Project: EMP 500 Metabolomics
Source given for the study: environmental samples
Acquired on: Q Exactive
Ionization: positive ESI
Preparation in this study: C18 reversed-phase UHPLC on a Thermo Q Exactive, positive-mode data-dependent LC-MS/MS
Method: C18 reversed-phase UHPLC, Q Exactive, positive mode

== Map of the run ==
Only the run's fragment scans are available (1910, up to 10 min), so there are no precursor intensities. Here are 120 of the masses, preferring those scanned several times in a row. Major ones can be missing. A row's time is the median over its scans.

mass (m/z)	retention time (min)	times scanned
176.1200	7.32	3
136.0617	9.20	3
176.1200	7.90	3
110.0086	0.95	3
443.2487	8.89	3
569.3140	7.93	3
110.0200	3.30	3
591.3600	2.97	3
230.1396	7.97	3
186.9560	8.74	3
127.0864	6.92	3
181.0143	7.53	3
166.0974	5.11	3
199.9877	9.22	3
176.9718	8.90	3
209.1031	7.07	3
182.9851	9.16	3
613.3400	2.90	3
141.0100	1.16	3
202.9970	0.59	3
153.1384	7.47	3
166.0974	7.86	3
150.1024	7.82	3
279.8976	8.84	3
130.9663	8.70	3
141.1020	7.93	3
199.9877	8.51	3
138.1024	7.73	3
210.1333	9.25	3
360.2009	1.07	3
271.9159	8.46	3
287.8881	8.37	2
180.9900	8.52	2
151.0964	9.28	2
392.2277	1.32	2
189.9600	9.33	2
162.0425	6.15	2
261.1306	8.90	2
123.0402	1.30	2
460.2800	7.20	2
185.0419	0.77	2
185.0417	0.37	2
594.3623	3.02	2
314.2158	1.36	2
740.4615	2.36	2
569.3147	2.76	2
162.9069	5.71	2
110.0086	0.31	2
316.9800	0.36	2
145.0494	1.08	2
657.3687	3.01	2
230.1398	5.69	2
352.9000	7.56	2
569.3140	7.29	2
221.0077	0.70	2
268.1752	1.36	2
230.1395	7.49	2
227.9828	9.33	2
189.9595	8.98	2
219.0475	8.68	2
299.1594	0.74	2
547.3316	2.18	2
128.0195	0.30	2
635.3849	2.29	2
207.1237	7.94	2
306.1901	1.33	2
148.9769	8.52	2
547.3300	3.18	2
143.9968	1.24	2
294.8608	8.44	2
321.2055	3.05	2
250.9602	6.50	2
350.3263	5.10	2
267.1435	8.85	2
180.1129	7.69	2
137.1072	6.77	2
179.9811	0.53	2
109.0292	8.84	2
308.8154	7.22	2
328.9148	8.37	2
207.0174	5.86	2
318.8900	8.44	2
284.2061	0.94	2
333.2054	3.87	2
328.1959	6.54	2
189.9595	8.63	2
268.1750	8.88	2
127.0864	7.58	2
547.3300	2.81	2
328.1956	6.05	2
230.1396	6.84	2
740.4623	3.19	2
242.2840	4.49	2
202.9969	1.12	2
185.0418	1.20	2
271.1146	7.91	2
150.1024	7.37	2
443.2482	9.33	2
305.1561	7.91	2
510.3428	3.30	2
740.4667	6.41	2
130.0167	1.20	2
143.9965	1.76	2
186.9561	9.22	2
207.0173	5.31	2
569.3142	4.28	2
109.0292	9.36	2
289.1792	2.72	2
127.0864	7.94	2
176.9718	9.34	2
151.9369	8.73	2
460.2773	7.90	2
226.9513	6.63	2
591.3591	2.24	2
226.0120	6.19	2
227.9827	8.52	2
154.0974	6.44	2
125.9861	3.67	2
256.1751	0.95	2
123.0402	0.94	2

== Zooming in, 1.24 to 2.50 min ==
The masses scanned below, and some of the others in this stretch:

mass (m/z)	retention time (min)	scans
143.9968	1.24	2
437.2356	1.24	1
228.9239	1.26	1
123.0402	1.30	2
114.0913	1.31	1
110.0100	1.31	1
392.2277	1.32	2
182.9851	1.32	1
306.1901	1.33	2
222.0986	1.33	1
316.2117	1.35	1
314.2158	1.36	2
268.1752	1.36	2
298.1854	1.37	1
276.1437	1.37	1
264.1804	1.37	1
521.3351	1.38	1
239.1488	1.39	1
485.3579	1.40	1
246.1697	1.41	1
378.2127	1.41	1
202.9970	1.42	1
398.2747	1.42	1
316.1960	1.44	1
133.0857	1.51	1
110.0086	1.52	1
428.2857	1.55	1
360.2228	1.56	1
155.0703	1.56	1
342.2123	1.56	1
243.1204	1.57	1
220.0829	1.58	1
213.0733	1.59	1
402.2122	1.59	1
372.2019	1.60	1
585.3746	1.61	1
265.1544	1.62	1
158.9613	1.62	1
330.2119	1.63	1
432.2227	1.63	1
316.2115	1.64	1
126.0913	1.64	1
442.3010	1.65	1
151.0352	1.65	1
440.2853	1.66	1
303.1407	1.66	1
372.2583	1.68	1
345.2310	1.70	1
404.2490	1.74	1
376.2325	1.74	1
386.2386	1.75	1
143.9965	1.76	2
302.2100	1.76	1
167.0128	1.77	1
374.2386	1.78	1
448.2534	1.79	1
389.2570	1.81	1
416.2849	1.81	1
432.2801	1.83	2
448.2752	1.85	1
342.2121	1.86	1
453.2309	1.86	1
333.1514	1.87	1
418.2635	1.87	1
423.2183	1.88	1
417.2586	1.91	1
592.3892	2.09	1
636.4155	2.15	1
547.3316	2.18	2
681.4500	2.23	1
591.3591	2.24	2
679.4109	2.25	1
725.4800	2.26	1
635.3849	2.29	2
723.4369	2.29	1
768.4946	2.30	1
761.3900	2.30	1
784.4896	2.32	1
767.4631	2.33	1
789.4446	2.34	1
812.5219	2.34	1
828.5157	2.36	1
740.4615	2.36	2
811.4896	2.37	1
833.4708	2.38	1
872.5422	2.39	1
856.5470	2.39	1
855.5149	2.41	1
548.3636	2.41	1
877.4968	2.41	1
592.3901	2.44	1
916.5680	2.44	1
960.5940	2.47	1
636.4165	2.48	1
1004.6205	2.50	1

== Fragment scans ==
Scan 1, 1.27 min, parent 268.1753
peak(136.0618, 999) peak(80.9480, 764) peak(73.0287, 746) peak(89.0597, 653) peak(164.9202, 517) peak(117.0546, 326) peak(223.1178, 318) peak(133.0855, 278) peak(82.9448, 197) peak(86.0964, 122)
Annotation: Likely formula C11H22O6 ([M+NH4]+, ion C11H26NO6+). (p = 0.80).
Assigned peaks:
  223.1178 = C9H19O6+ loss of C2H7N
  117.0546 = C5H9O3+
  89.0597 = C4H9O2+
  73.0287 = C3H5O2+

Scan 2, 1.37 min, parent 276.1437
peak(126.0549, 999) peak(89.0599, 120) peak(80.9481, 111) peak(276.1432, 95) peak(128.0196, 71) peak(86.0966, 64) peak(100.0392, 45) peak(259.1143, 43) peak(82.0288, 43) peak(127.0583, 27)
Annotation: Likely formula C12H21NO6 ([M+H]+, ion C12H22NO6+). (p = 0.74).
Candidates, with the chance of each:
  21% N#CCCC(=O)OCCOCCOCCOCCO as [M+H]+
  6% O=C1CCC(=O)N1CCOCCOCCOCCO as [M+H]+
  3% O=C(O)CCC(=O)NCCOCCOCCOCCO as [M+H-H2O]+
  70% other
Assigned peaks:
  276.1432 = precursor
  128.0196 = CH6NO6+
  126.0549 = C6H8NO2+
  100.0392 = C4H6NO2+
  89.0599 = C4H9O2+
  86.0966 = C5H12N+
  82.0288 = C4H4NO+

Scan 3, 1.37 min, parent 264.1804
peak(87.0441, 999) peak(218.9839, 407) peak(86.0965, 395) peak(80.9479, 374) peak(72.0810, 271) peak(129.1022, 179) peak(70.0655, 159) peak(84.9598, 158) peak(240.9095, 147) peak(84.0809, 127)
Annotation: Tentative composition C12H26NO5+. (p = 0.59).
Assigned peaks:
  87.0441 = C4H7O2+
  86.0965 = C5H12N+
  84.0809 = C5H10N+
  72.0810 = C4H10N+
  70.0655 = C4H8N+

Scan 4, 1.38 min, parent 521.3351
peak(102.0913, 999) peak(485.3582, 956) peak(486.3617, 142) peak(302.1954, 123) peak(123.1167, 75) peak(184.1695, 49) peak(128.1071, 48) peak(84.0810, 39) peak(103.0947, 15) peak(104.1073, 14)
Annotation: Tentative composition C22H50NO12+. The selected precursor is its M+1 isotope peak.

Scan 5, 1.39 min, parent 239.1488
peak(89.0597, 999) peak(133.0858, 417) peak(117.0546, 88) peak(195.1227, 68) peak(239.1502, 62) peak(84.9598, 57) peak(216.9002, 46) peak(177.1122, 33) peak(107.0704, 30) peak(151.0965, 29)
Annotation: Likely pentaethylene glycol, OCCOCCOCCOCCOCCO (C10H22O6, [M+H]+). (p = 0.78). Likely class: Organooxygen compounds.
Candidates for C10H22O6 [M+H]+, with the chance of each:
  78% pentaethylene glycol, OCCOCCOCCOCCOCCO
  22% other
Assigned peaks:
  239.1502 = precursor
  195.1227 = C8H19O5+ loss of C2H4O
  117.0546 = C5H9O3+
  89.0597 = C4H9O2+ from *CCOCCO

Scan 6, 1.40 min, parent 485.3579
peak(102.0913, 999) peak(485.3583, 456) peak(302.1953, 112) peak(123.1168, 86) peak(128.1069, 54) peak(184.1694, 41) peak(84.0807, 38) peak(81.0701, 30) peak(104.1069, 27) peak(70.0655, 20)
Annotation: Likely CC1(C)CC(OC(=O)CCC(=O)OC2CC(C)(C)N(CCO)C(C)(C)C2)CC(C)(C)N1CCO (C26H48N2O6, [M+H]+). (p = 0.72). Likely class: Piperidines.
Candidates for C26H48N2O6 [M+H]+, with the chance of each:
  72% CC1(C)CC(OC(=O)CCC(=O)OC2CC(C)(C)N(CCO)C(C)(C)C2)CC(C)(C)N1CCO
  4% CCON1C(C)(C)CC(OC(=O)CCC(=O)OC2CC(C)(C)N(OCC)C(C)(C)C2)CC1(C)C
  24% other
Assigned peaks:
  485.3583 = precursor
  302.1953 = C15H28NO5+ from *OC(=O)CCC(=O)OC1CC(C)(C)N(CCO)C(C)(C)C1
  184.1694 = C11H22NO+ from *C1CC(C)(C)N(CCO)C(C)(C)C1
  128.1069 = C7H14NO+
  123.1168 = C9H15+
  102.0913 = C5H12NO+

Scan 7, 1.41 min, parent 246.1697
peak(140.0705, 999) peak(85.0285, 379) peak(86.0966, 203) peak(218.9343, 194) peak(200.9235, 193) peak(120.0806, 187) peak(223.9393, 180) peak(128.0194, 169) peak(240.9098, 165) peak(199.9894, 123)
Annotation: Composition C12H24NO4+; not identified further.

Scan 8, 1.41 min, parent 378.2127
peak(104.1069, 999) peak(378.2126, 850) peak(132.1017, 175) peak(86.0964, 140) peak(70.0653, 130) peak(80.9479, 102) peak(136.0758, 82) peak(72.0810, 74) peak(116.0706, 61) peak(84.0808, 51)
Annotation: Low-mass fragments fit 136.0758 C8H10NO+, 132.1017 C6H14NO2+, 116.0706 C5H10NO2+, 104.1069 C5H14NO+, 86.0964 C5H12N+, 84.0808 C5H10N+, 72.0810 C4H10N+, 70.0653 C4H8N+. Often a marker: 104.1069 (choline); isomers are possible. Tentative formulas, best first: C17H32NO8+, score 0.33. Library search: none.

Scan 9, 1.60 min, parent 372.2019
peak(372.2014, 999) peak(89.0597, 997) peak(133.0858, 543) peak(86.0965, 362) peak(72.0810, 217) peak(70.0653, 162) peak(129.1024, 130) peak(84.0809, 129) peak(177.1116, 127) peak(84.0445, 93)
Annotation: Precursor ion composition C18H30NO7+; no structure assigned.
Assigned peaks:
  372.2014 = precursor
  177.1116 = C8H17O4+
  89.0597 = C4H9O2+
  86.0965 = C5H12N+
  84.0809 = C5H10N+
  84.0445 = C4H6NO+
  72.0810 = C4H10N+
  70.0653 = C4H8N+

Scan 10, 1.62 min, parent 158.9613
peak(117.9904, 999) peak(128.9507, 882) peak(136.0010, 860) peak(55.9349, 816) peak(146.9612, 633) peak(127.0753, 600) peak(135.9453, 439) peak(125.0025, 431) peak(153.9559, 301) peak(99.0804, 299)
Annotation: Likely salt cluster ion. (p = 0.80)

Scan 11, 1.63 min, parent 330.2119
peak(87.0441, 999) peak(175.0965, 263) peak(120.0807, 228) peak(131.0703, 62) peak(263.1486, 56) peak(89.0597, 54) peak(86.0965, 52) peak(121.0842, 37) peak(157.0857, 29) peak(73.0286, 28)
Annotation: Composition C13H32NO8+; not identified further. Another ion of the same compound would help confirm this. (p = 0.96).
Assigned peaks:
  263.1486 = C12H23O6+
  175.0965 = C8H15O4+
  131.0703 = C6H11O3+
  120.0807 = C8H10N+
  89.0597 = C4H9O2+
  87.0441 = C4H7O2+
  86.0965 = C5H12N+

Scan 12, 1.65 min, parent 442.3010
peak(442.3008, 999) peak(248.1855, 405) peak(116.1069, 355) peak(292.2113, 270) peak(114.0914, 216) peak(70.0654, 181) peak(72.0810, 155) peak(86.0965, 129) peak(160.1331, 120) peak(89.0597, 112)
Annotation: Composition C20H44NO9+; not identified further. (p = 0.95). Likely class: Benzene and substituted derivatives.
Assigned peaks:
  442.3008 = precursor
  292.2113 = C14H30NO5+
  248.1855 = C12H26NO4+
  160.1331 = C8H18NO2+
  116.1069 = C6H14NO+
  114.0914 = C6H12NO+
  89.0597 = C4H9O2+
  86.0965 = C5H12N+
  72.0810 = C4H10N+
  70.0654 = C4H8N+

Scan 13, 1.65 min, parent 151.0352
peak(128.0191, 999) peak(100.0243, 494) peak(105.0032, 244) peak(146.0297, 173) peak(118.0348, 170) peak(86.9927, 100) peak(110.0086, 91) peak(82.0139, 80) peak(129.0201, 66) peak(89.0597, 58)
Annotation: Reads as magnesium adduct ion (MgC5H7N2O2+). (p = 0.79)

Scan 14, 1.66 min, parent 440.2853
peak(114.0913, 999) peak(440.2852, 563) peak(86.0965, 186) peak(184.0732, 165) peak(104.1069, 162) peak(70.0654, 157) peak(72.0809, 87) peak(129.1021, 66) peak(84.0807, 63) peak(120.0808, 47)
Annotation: Low-mass fragments fit 114.0913 C6H12NO+, 104.1069 C5H14NO+, 86.0965 C5H12N+, 84.0807 C5H10N+, 72.0809 C4H10N+, 70.0654 C4H8N+. Often a marker: 104.1069 (choline), 70.0654 (proline immonium); isomers are possible. Tentative formulas, best first: C20H42NO9+, score 0.72. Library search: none.

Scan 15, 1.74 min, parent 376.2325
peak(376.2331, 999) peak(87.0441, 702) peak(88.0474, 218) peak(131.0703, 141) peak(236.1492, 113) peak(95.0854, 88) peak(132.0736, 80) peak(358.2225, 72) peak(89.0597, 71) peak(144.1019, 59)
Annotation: Composition C18H34NO7+; not identified further. (p = 0.93).
Assigned peaks:
  376.2331 = precursor
  358.2225 = C18H32NO6+ loss of H2O
  236.1492 = C10H22NO5+
  144.1019 = C7H14NO2+
  131.0703 = C6H11O3+
  95.0854 = C7H11+
  89.0597 = C4H9O2+
  87.0441 = C4H7O2+

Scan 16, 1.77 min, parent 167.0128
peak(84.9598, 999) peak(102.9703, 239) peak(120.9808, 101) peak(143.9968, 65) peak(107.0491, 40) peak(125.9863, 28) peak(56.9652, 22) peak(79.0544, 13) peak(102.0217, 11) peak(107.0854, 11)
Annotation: Likely inorganic or metal-containing ion. (p = 0.80)

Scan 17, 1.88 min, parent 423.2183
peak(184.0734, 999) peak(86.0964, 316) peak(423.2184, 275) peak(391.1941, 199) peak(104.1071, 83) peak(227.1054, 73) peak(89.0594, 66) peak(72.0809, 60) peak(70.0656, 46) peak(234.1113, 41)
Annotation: Low-mass fragments fit 104.1071 C5H14NO+, 89.0594 C4H9O2+, 86.0964 C5H12N+, 72.0809 C4H10N+. No formula scored well. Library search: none.

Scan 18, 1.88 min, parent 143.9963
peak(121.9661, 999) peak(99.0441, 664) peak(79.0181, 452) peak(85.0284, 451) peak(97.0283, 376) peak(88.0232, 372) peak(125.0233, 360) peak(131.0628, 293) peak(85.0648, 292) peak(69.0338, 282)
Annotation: Low-mass fragments fit 97.0283 C5H5O2+, 79.0181 C5H3O+, 69.0338 C4H5O+. No formula scored well. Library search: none.

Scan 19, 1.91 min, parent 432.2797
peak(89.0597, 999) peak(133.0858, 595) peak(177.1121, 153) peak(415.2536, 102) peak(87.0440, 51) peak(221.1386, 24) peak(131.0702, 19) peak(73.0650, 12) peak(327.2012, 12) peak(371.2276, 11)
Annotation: Likely Nonaethylene glycol, OCCOCCOCCOCCOCCOCCOCCOCCOCCO (C18H38O10, [M+NH4]+). (p = 0.88). Likely class: Organooxygen compounds.
Candidates for C18H38O10 [M+NH4]+, with the chance of each:
  88% Nonaethylene glycol, OCCOCCOCCOCCOCCOCCOCCOCCOCCO
  12% other
Assigned peaks:
  415.2536 = C18H39O10+ loss of NH3
  177.1121 = C8H17O4+ from *CCOCCOCCOCCO
  89.0597 = C4H9O2+ from *CCOCCO
  87.0440 = C4H7O2+

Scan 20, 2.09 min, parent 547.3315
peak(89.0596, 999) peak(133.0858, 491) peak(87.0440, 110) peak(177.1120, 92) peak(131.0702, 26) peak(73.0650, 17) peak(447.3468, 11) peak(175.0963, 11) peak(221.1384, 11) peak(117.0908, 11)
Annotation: Likely dodecaethylene glycol, OCCOCCOCCOCCOCCOCCOCCOCCOCCOCCOCCOCCO (C24H50O13, [M+H]+). (p = 0.84). Likely class: Organooxygen compounds.
Candidates for C24H50O13 [M+H]+, with the chance of each:
  84% dodecaethylene glycol, OCCOCCOCCOCCOCCOCCOCCOCCOCCOCCOCCOCCO
  16% other
Assigned peaks:
  177.1120 = C8H17O4+ from *CCOCCOCCOCCO
  89.0596 = C4H9O2+ from *CCOCCO
  87.0440 = C4H7O2+

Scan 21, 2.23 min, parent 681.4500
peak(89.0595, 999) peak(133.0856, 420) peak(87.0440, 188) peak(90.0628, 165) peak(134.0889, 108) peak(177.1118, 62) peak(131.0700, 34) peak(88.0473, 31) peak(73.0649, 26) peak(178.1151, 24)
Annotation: Low-mass fragments fit 89.0595 C4H9O2+, 87.0440 C4H7O2+. Often a marker: 89.0595 (polyethylene glycol unit); isomers are possible. No formula scored well. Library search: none.

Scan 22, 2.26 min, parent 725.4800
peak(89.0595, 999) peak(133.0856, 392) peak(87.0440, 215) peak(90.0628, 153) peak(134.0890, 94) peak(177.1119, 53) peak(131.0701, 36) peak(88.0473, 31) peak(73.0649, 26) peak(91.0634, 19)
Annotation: Low-mass fragments fit 89.0595 C4H9O2+, 87.0440 C4H7O2+. Often a marker: 89.0595 (polyethylene glycol unit); isomers are possible. Tentative formulas, best first: C38H70NaO11+, score 0.34; C40H69O11+, score 0.12. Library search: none.

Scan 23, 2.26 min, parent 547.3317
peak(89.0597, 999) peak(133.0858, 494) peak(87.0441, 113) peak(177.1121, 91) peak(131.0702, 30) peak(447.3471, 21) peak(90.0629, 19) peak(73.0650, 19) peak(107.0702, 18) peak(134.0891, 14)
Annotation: Likely dodecaethylene glycol, OCCOCCOCCOCCOCCOCCOCCOCCOCCOCCOCCOCCO (C24H50O13, [M+H]+). (p = 0.84). Likely class: Organooxygen compounds.
Candidates for C24H50O13 [M+H]+, with the chance of each:
  84% dodecaethylene glycol, OCCOCCOCCOCCOCCOCCOCCOCCOCCOCCOCCOCCO
  16% other
Assigned peaks:
  177.1121 = C8H17O4+ from *CCOCCOCCOCCO
  89.0597 = C4H9O2+ from *CCOCCO
  87.0441 = C4H7O2+

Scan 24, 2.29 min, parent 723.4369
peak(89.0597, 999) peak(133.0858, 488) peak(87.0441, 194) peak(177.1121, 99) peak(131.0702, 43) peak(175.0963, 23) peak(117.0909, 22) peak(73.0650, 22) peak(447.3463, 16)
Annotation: HO-PEG16-OH, OCCOCCOCCOCCOCCOCCOCCOCCOCCOCCOCCOCCOCCOCCOCCOCCO; C32H66O17, [M+H]+. No standard was run. (p = 0.95). Likely class: Organooxygen compounds.
Candidates for C32H66O17 [M+H]+, with the chance of each:
  95% HO-PEG16-OH, OCCOCCOCCOCCOCCOCCOCCOCCOCCOCCOCCOCCOCCOCCOCCOCCO
  5% other
Assigned peaks:
  177.1121 = C8H17O4+ from *CCOCCOCCOCCO
  131.0702 = C6H11O3+
  89.0597 = C4H9O2+ from *CCOCCO
  87.0441 = C4H7O2+

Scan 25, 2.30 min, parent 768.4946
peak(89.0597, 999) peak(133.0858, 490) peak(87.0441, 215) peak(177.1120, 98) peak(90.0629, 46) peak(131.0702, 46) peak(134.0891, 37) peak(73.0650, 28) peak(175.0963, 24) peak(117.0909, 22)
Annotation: Likely formula C34H70O17 ([M+NH4]+, ion C34H74NO17+). (p = 0.83). Likely class: Organooxygen compounds.
Candidates for C34H70O17 [M+NH4]+, with the chance of each:
  14% CCOCCOCCOCCOCCOCCOCCOCCOCCOCCOCCOCCOCCOCCOCCOCCOCCO (in silico)
  86% other
Assigned peaks:
  177.1120 = C8H17O4+
  131.0702 = C6H11O3+
  89.0597 = C4H9O2+
  87.0441 = C4H7O2+

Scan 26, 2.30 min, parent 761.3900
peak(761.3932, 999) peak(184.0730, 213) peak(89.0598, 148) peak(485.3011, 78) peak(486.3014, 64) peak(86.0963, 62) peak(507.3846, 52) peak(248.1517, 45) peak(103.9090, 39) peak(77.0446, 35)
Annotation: Elutes with scan 24, and together they fit one molecule, C32H66O17, as [M+H]+ there and [M+K]+ here. From this scan alone: Low-mass fragments fit 89.0598 C4H9O2+, 86.0963 C5H12N+. Often a marker: 89.0598 (polyethylene glycol unit); isomers are possible. No formula scored well. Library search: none.

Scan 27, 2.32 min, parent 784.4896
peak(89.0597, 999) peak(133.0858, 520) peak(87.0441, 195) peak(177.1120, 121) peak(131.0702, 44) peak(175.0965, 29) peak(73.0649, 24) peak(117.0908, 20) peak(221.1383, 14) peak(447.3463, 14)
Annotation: Likely HO-PEG17-OH, OCCOCCOCCOCCOCCOCCOCCOCCOCCOCCOCCOCCOCCOCCOCCOCCOCCO (C34H70O18, [M+NH4]+). (p = 0.87). Likely class: Organooxygen compounds.
Candidates for C34H70O18 [M+NH4]+, with the chance of each:
  87% HO-PEG17-OH, OCCOCCOCCOCCOCCOCCOCCOCCOCCOCCOCCOCCOCCOCCOCCOCCOCCO
  13% other
Assigned peaks:
  177.1120 = C8H17O4+ from *CCOCCOCCOCCO
  131.0702 = C6H11O3+
  89.0597 = C4H9O2+ from *CCOCCO
  87.0441 = C4H7O2+

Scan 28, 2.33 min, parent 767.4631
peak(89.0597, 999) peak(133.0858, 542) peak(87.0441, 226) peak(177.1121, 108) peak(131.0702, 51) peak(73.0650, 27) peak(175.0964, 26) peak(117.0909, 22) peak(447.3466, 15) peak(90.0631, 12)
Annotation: Elutes with scan 27, and together they fit one molecule, C34H70O18, as [M+NH4]+ there and [M+H]+ here. Likely HO-PEG17-OH, OCCOCCOCCOCCOCCOCCOCCOCCOCCOCCOCCOCCOCCOCCOCCOCCOCCO (C34H70O18, [M+H]+). (p = 0.80). Likely class: Organooxygen compounds.
Candidates for C34H70O18 [M+H]+, with the chance of each:
  80% HO-PEG17-OH, OCCOCCOCCOCCOCCOCCOCCOCCOCCOCCOCCOCCOCCOCCOCCOCCOCCO
  20% other
Assigned peaks:
  177.1121 = C8H17O4+ from *CCOCCOCCOCCO
  131.0702 = C6H11O3+
  89.0597 = C4H9O2+ from *CCOCCO
  87.0441 = C4H7O2+

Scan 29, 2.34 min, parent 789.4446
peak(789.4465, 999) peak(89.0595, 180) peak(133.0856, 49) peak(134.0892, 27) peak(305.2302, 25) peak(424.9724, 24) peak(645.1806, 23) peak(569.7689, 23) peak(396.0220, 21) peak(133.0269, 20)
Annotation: Appears at about the same time as scan 27, and together they fit one molecule, C34H70O18, as [M+NH4]+ there and [M+Na]+ here. Likely HO-PEG17-OH, OCCOCCOCCOCCOCCOCCOCCOCCOCCOCCOCCOCCOCCOCCOCCOCCOCCO (C34H70O18, [M+Na]+). (p = 0.75). Likely class: Organooxygen compounds. Another ion of the same compound would help confirm this.
Assigned peaks:
  789.4465 = precursor
  89.0595 = C4H9O2+ from *CCOCCO

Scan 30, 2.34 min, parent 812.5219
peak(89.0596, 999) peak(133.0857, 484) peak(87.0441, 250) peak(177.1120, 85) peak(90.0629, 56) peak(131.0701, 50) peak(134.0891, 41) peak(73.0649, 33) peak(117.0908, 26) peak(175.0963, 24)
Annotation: Likely formula C36H74O18 ([M+NH4]+, ion C36H78NO18+). (p = 0.89). Likely class: Organooxygen compounds.
Assigned peaks:
  177.1120 = C8H17O4+
  131.0701 = C6H11O3+
  89.0596 = C4H9O2+
  87.0441 = C4H7O2+

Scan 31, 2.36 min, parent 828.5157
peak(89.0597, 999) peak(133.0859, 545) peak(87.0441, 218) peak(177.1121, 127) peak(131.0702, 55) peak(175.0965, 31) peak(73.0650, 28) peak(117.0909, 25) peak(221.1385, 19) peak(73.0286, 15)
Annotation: Likely OCCOCCOCCOCCOCCOCCOCCOCCOCCOCCOCCOCCOCCOCCOCCOCCOCCOCCO (C36H74O19, [M+NH4]+). (p = 0.70). Likely class: Organooxygen compounds.
Candidates for C36H74O19 [M+NH4]+, with the chance of each:
  70% OCCOCCOCCOCCOCCOCCOCCOCCOCCOCCOCCOCCOCCOCCOCCOCCOCCOCCO
  30% other
Assigned peaks:
  177.1121 = C8H17O4+ from *CCOCCOCCOCCO
  131.0702 = C6H11O3+
  89.0597 = C4H9O2+ from *CCOCCO
  87.0441 = C4H7O2+

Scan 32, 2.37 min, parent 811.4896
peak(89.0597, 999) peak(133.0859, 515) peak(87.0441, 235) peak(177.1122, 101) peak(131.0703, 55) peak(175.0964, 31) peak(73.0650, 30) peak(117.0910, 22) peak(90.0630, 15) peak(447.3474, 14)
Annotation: Comes out with scan 31, and the two masses fit one molecule, C36H74O19, as [M+NH4]+ there and [M+H]+ here. The ion is then C36H75O19+.
Assigned peaks:
  177.1122 = C8H17O4+
  131.0703 = C6H11O3+
  89.0597 = C4H9O2+
  87.0441 = C4H7O2+

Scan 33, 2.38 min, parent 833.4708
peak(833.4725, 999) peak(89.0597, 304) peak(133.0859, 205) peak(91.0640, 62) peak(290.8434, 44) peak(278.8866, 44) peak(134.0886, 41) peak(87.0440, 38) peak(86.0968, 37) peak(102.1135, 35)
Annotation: Comes out with scan 31, and the two masses fit one molecule, C36H74O19, as [M+NH4]+ there and [M+Na]+ here. Without that clue: Low-mass fragments fit 89.0597 C4H9O2+, 87.0440 C4H7O2+, 86.0968 C5H12N+. Often a marker: 89.0597 (polyethylene glycol unit); isomers are possible. No formula scored well. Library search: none.

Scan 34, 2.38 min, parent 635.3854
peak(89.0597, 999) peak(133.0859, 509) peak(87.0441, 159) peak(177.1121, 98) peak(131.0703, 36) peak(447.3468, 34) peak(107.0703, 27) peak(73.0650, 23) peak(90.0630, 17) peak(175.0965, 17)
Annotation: Likely HO-PEG14-OH, OCCOCCOCCOCCOCCOCCOCCOCCOCCOCCOCCOCCOCCOCCO (C28H58O15, [M+H]+). (p = 0.83). Likely class: Organooxygen compounds.
Candidates for C28H58O15 [M+H]+, with the chance of each:
  83% HO-PEG14-OH, OCCOCCOCCOCCOCCOCCOCCOCCOCCOCCOCCOCCOCCOCCO
  17% other
Assigned peaks:
  177.1121 = C8H17O4+ from *CCOCCOCCOCCO
  89.0597 = C4H9O2+ from *CCOCCO
  87.0441 = C4H7O2+

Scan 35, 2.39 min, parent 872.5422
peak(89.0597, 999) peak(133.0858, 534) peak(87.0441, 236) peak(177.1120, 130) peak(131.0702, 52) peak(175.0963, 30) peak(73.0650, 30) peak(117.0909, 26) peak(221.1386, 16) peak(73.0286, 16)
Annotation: Likely OCCOCCOCCOCCOCCOCCOCCOCCOCCOCCOCCOCCOCCOCCOCCOCCOCCOCCOCCO (C38H78O20, [M+NH4]+). (p = 0.73). Likely class: Organooxygen compounds.
Candidates for C38H78O20 [M+NH4]+, with the chance of each:
  73% OCCOCCOCCOCCOCCOCCOCCOCCOCCOCCOCCOCCOCCOCCOCCOCCOCCOCCOCCO
  27% other
Assigned peaks:
  177.1120 = C8H17O4+ from *CCOCCOCCOCCO
  131.0702 = C6H11O3+
  89.0597 = C4H9O2+ from *CCOCCO
  87.0441 = C4H7O2+

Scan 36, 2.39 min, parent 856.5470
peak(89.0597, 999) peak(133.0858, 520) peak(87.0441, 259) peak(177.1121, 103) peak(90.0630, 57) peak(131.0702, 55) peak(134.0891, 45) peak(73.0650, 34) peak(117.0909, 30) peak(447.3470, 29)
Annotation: Tentative composition C38H82NO19+. (p = 0.66). Likely class: Organooxygen compounds.
Candidates for C38H78O19 [M+NH4]+, with the chance of each:
  8% CCC(CO)(COCCOCCOCCOCCOCCOCCOCCOCCO)COCCOCCOCCOCCOCCOCCOCCOCCO (in silico)
  4% OCCOCCOCCOCCOCCOCCOCCOCCOCCCCOCCOCCOCCOCCOCCOCCOCCOCCOCCO
  88% other
Assigned peaks:
  177.1121 = C8H17O4+
  131.0702 = C6H11O3+
  89.0597 = C4H9O2+
  87.0441 = C4H7O2+

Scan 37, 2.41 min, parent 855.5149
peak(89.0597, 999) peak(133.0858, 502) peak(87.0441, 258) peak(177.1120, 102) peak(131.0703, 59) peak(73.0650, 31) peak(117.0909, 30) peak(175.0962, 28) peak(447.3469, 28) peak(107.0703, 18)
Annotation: Appears at about the same time as scan 35, and the two masses fit one molecule, C38H78O20, as [M+NH4]+ there and [M+H]+ here. That would make the ion C38H79O20+.
Candidates for C38H78O20 [M+H]+, with the chance of each:
  39% OCCOCCOCCOCCOCCOCCOCCOCCOCCOCCOCCOCCOCCOCCOCCOCCOCCOCCOCCO
  61% other
Assigned peaks:
  177.1120 = C8H17O4+
  131.0703 = C6H11O3+
  89.0597 = C4H9O2+
  87.0441 = C4H7O2+

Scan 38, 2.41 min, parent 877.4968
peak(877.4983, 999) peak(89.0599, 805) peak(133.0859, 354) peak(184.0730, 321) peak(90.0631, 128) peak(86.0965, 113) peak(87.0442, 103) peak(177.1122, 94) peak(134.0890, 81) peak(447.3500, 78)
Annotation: Comes out with scan 35, and together they fit one molecule, C38H78O20, as [M+NH4]+ there and [M+Na]+ here. From this scan alone: Low-mass fragments fit 89.0599 C4H9O2+, 87.0442 C4H7O2+, 86.0965 C5H12N+. Often a marker: 89.0599 (polyethylene glycol unit); isomers are possible. No formula scored well. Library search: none.

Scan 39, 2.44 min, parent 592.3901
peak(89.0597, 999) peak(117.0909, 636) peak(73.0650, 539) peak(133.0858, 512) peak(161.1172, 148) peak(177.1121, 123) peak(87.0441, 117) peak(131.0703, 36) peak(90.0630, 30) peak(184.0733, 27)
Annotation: [M+NH4]+ of C26H54O13; best candidate, uncertain: CCOCCOCCOCCOCCOCCOCCOCCOCCOCCOCCOCCOCCO. (p = 0.62). Likely class: Organooxygen compounds.
Candidates for C26H54O13 [M+NH4]+, with the chance of each:
  62% CCOCCOCCOCCOCCOCCOCCOCCOCCOCCOCCOCCOCCO
  38% other
Assigned peaks:
  177.1121 = C8H17O4+
  161.1172 = C8H17O3+
  117.0909 = C6H13O2+
  89.0597 = C4H9O2+
  87.0441 = C4H7O2+
  73.0650 = C4H9O+

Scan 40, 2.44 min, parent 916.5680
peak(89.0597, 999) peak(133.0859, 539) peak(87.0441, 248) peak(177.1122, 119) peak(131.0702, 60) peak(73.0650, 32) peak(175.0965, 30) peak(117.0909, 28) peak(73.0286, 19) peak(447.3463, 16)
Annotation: Likely OCCOCCOCCOCCOCCOCCOCCOCCOCCOCCOCCOCCOCCOCCOCCOCCOCCOCCOCCOCCO (C40H82O21, [M+NH4]+). (p = 0.77). Likely class: Organooxygen compounds.
Candidates for C40H82O21 [M+NH4]+, with the chance of each:
  77% OCCOCCOCCOCCOCCOCCOCCOCCOCCOCCOCCOCCOCCOCCOCCOCCOCCOCCOCCOCCO
  23% other
Assigned peaks:
  177.1122 = C8H17O4+ from *CCOCCOCCOCCO
  131.0702 = C6H11O3+
  89.0597 = C4H9O2+ from *CCOCCO
  87.0441 = C4H7O2+

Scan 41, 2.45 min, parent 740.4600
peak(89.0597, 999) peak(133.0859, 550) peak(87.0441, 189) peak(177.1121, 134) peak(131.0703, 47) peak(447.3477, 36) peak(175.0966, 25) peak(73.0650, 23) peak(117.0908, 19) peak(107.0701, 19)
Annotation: Appears at about the same time as scan 24, and together they fit one molecule, C32H66O17, as [M+H]+ there and [M+NH4]+ here. Likely HO-PEG16-OH, OCCOCCOCCOCCOCCOCCOCCOCCOCCOCCOCCOCCOCCOCCOCCOCCO (C32H66O17, [M+NH4]+). (p = 0.84). Likely class: Organooxygen compounds.
Candidates for C32H66O17 [M+NH4]+, with the chance of each:
  84% HO-PEG16-OH, OCCOCCOCCOCCOCCOCCOCCOCCOCCOCCOCCOCCOCCOCCOCCOCCO
  16% other
Assigned peaks:
  177.1121 = C8H17O4+ from *CCOCCOCCOCCO
  131.0703 = C6H11O3+
  89.0597 = C4H9O2+ from *CCOCCO
  87.0441 = C4H7O2+

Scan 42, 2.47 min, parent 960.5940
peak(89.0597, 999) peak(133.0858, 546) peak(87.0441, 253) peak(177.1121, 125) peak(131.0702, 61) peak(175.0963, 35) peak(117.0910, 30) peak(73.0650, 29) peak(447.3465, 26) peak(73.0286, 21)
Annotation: Likely OCCOCCOCCOCCOCCOCCOCCOCCOCCOCCOCCOCCOCCOCCOCCOCCOCCOCCOCCOCCOCCO (C42H86O22, [M+NH4]+). (p = 0.77). Likely class: Organooxygen compounds.
Candidates for C42H86O22 [M+NH4]+, with the chance of each:
  77% OCCOCCOCCOCCOCCOCCOCCOCCOCCOCCOCCOCCOCCOCCOCCOCCOCCOCCOCCOCCOCCO
  23% other
Assigned peaks:
  177.1121 = C8H17O4+ from *CCOCCOCCOCCO
  131.0702 = C6H11O3+
  89.0597 = C4H9O2+ from *CCOCCO
  87.0441 = C4H7O2+

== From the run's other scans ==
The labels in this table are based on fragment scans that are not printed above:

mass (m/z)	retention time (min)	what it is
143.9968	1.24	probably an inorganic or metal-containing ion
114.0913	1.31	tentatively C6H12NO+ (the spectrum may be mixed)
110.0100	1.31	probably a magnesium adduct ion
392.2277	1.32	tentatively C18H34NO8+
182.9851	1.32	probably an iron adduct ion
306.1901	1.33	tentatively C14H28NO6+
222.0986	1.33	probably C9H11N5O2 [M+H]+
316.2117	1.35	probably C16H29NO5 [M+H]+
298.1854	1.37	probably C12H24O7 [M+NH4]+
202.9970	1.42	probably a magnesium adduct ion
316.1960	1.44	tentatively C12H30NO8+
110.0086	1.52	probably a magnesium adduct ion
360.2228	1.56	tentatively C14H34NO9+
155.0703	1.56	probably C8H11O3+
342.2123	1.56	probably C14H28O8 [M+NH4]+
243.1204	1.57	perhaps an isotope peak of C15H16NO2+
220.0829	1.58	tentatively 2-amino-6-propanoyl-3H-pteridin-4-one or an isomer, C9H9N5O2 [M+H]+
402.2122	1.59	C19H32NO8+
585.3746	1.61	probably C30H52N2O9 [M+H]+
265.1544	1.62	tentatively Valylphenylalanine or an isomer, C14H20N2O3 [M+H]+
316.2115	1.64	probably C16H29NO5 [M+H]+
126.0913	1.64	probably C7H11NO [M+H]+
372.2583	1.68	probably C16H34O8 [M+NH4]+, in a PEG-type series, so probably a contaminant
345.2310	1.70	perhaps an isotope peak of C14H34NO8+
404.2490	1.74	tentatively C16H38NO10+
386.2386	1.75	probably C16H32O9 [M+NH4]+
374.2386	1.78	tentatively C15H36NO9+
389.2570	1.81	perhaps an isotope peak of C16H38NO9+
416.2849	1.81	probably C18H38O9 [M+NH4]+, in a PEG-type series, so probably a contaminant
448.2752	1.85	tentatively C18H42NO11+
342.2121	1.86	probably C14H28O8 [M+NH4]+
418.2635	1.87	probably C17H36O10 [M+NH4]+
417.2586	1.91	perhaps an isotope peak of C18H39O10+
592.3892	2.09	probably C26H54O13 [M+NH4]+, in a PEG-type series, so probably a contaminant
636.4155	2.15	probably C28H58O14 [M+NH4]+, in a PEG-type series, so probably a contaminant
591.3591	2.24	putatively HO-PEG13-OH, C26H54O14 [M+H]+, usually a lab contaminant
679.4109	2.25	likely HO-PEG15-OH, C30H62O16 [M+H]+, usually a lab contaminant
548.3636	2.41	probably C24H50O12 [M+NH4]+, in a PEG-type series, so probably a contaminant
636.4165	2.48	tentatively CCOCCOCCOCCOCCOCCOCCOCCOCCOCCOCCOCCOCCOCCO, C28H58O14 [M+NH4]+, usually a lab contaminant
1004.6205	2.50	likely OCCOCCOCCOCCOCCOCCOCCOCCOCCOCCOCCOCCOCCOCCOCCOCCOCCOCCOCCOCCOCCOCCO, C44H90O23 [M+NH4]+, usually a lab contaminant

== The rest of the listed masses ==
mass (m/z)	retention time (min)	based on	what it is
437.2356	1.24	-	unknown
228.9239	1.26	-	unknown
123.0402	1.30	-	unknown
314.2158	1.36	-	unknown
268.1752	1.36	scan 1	probably C11H22O6 [M+NH4]+
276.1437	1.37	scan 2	probably C12H21NO6 [M+H]+
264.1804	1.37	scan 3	tentatively C12H26NO5+
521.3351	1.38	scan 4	perhaps an isotope peak of C22H50NO12+
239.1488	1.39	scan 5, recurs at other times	likely pentaethylene glycol, C10H22O6 [M+H]+, usually a lab contaminant (perhaps background, or a peak's tail)
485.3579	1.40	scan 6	likely CC1(C)CC(OC(=O)CCC(=O)OC2CC(C)(C)N(CCO)C(C)(C)C2)CC(C)(C)N1CCO, C26H48N2O6 [M+H]+, usually a lab contaminant
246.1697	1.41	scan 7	probably C12H24NO4+
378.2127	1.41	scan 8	unknown
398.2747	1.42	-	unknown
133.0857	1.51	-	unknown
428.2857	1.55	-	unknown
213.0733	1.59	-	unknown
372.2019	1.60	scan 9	C18H30NO7+
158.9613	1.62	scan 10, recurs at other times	probably a salt cluster ion (perhaps background, or a peak's tail)
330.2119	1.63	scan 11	probably C13H32NO8+
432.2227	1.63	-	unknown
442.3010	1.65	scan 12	C20H44NO9+
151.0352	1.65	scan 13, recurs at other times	probably a magnesium adduct ion (perhaps background, or a peak's tail)
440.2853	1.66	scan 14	unknown
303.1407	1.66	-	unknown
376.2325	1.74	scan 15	C18H34NO7+
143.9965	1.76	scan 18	unknown
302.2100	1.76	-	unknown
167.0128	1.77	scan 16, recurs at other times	probably an inorganic or metal-containing ion (perhaps background, or a peak's tail)
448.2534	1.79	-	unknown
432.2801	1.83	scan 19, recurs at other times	likely Nonaethylene glycol, C18H38O10 [M+NH4]+, usually a lab contaminant (perhaps background, or a peak's tail)
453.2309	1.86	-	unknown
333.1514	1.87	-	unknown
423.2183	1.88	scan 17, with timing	probably [M+Na]+ of the molecule that gives 418.2635 (C17H36O10)
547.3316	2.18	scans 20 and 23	likely dodecaethylene glycol, C24H50O13 [M+H]+, usually a lab contaminant
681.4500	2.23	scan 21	unknown
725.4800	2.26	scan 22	unknown
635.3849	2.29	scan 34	likely HO-PEG14-OH, C28H58O15 [M+H]+, usually a lab contaminant
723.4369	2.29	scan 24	HO-PEG16-OH, C32H66O17 [M+H]+, usually a lab contaminant
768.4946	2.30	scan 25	probably C34H70O17 [M+NH4]+
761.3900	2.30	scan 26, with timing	probably [M+K]+ of the molecule that gives 723.4369 (HO-PEG16-OH), usually a lab contaminant
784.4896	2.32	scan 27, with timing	probably [M+NH4]+ of the molecule that gives 767.4631 (likely HO-PEG17-OH), usually a lab contaminant
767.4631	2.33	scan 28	likely HO-PEG17-OH, C34H70O18 [M+H]+, usually a lab contaminant
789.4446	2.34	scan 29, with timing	probably [M+Na]+ of the molecule that gives 767.4631 (likely HO-PEG17-OH), usually a lab contaminant
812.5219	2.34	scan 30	probably C36H74O18 [M+NH4]+
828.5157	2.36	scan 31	likely OCCOCCOCCOCCOCCOCCOCCOCCOCCOCCOCCOCCOCCOCCOCCOCCOCCOCCO, C36H74O19 [M+NH4]+, usually a lab contaminant
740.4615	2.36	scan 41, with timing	probably [M+NH4]+ of the molecule that gives 723.4369 (HO-PEG16-OH), usually a lab contaminant
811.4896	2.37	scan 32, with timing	probably [M+H]+ of the molecule that gives 828.5157 (C36H74O19), usually a lab contaminant
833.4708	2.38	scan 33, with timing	probably [M+Na]+ of the molecule that gives 828.5157 (C36H74O19), usually a lab contaminant
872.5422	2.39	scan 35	likely OCCOCCOCCOCCOCCOCCOCCOCCOCCOCCOCCOCCOCCOCCOCCOCCOCCOCCOCCO, C38H78O20 [M+NH4]+, usually a lab contaminant
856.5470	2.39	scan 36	tentatively C38H82NO19+
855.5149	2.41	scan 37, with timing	probably [M+H]+ of the molecule that gives 872.5422 (C38H78O20), usually a lab contaminant
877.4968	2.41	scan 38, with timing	probably [M+Na]+ of the molecule that gives 872.5422 (C38H78O20), usually a lab contaminant
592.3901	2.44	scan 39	tentatively CCOCCOCCOCCOCCOCCOCCOCCOCCOCCOCCOCCOCCO, C26H54O13 [M+NH4]+, usually a lab contaminant
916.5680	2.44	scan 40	likely OCCOCCOCCOCCOCCOCCOCCOCCOCCOCCOCCOCCOCCOCCOCCOCCOCCOCCOCCOCCO, C40H82O21 [M+NH4]+, usually a lab contaminant
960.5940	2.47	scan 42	likely OCCOCCOCCOCCOCCOCCOCCOCCOCCOCCOCCOCCOCCOCCOCCOCCOCCOCCOCCOCCOCCO, C42H86O22 [M+NH4]+, usually a lab contaminant

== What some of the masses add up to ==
- At 1.87 min, 2 masses probably come from one molecule, C17H36O10: 418.2635 [M+NH4]+ and 423.2183 [M+Na]+.
- At 2.29 min, 3 masses probably come from one molecule, HO-PEG16-OH (C32H66O17), usually a lab contaminant: 723.4369 [M+H]+, 740.4615 [M+NH4]+ and 761.3900 [M+K]+.
- At 2.33 min, 3 masses probably come from one molecule, likely HO-PEG17-OH (C34H70O18), usually a lab contaminant: 767.4631 [M+H]+, 789.4446 [M+Na]+ and 784.4896 [M+NH4]+.
- At 2.36 min, 3 masses probably come from one molecule, likely OCCOCCOCCOCCOCCOCCOCCOCCOCCOCCOCCOCCOCCOCCOCCOCCOCCOCCO (C36H74O19), usually a lab contaminant: 828.5157 [M+NH4]+, 811.4896 [M+H]+ and 833.4708 [M+Na]+.
- At 2.39 min, 3 masses probably come from one molecule, likely OCCOCCOCCOCCOCCOCCOCCOCCOCCOCCOCCOCCOCCOCCOCCOCCOCCOCCOCCO (C38H78O20), usually a lab contaminant: 872.5422 [M+NH4]+, 855.5149 [M+H]+ and 877.4968 [M+Na]+.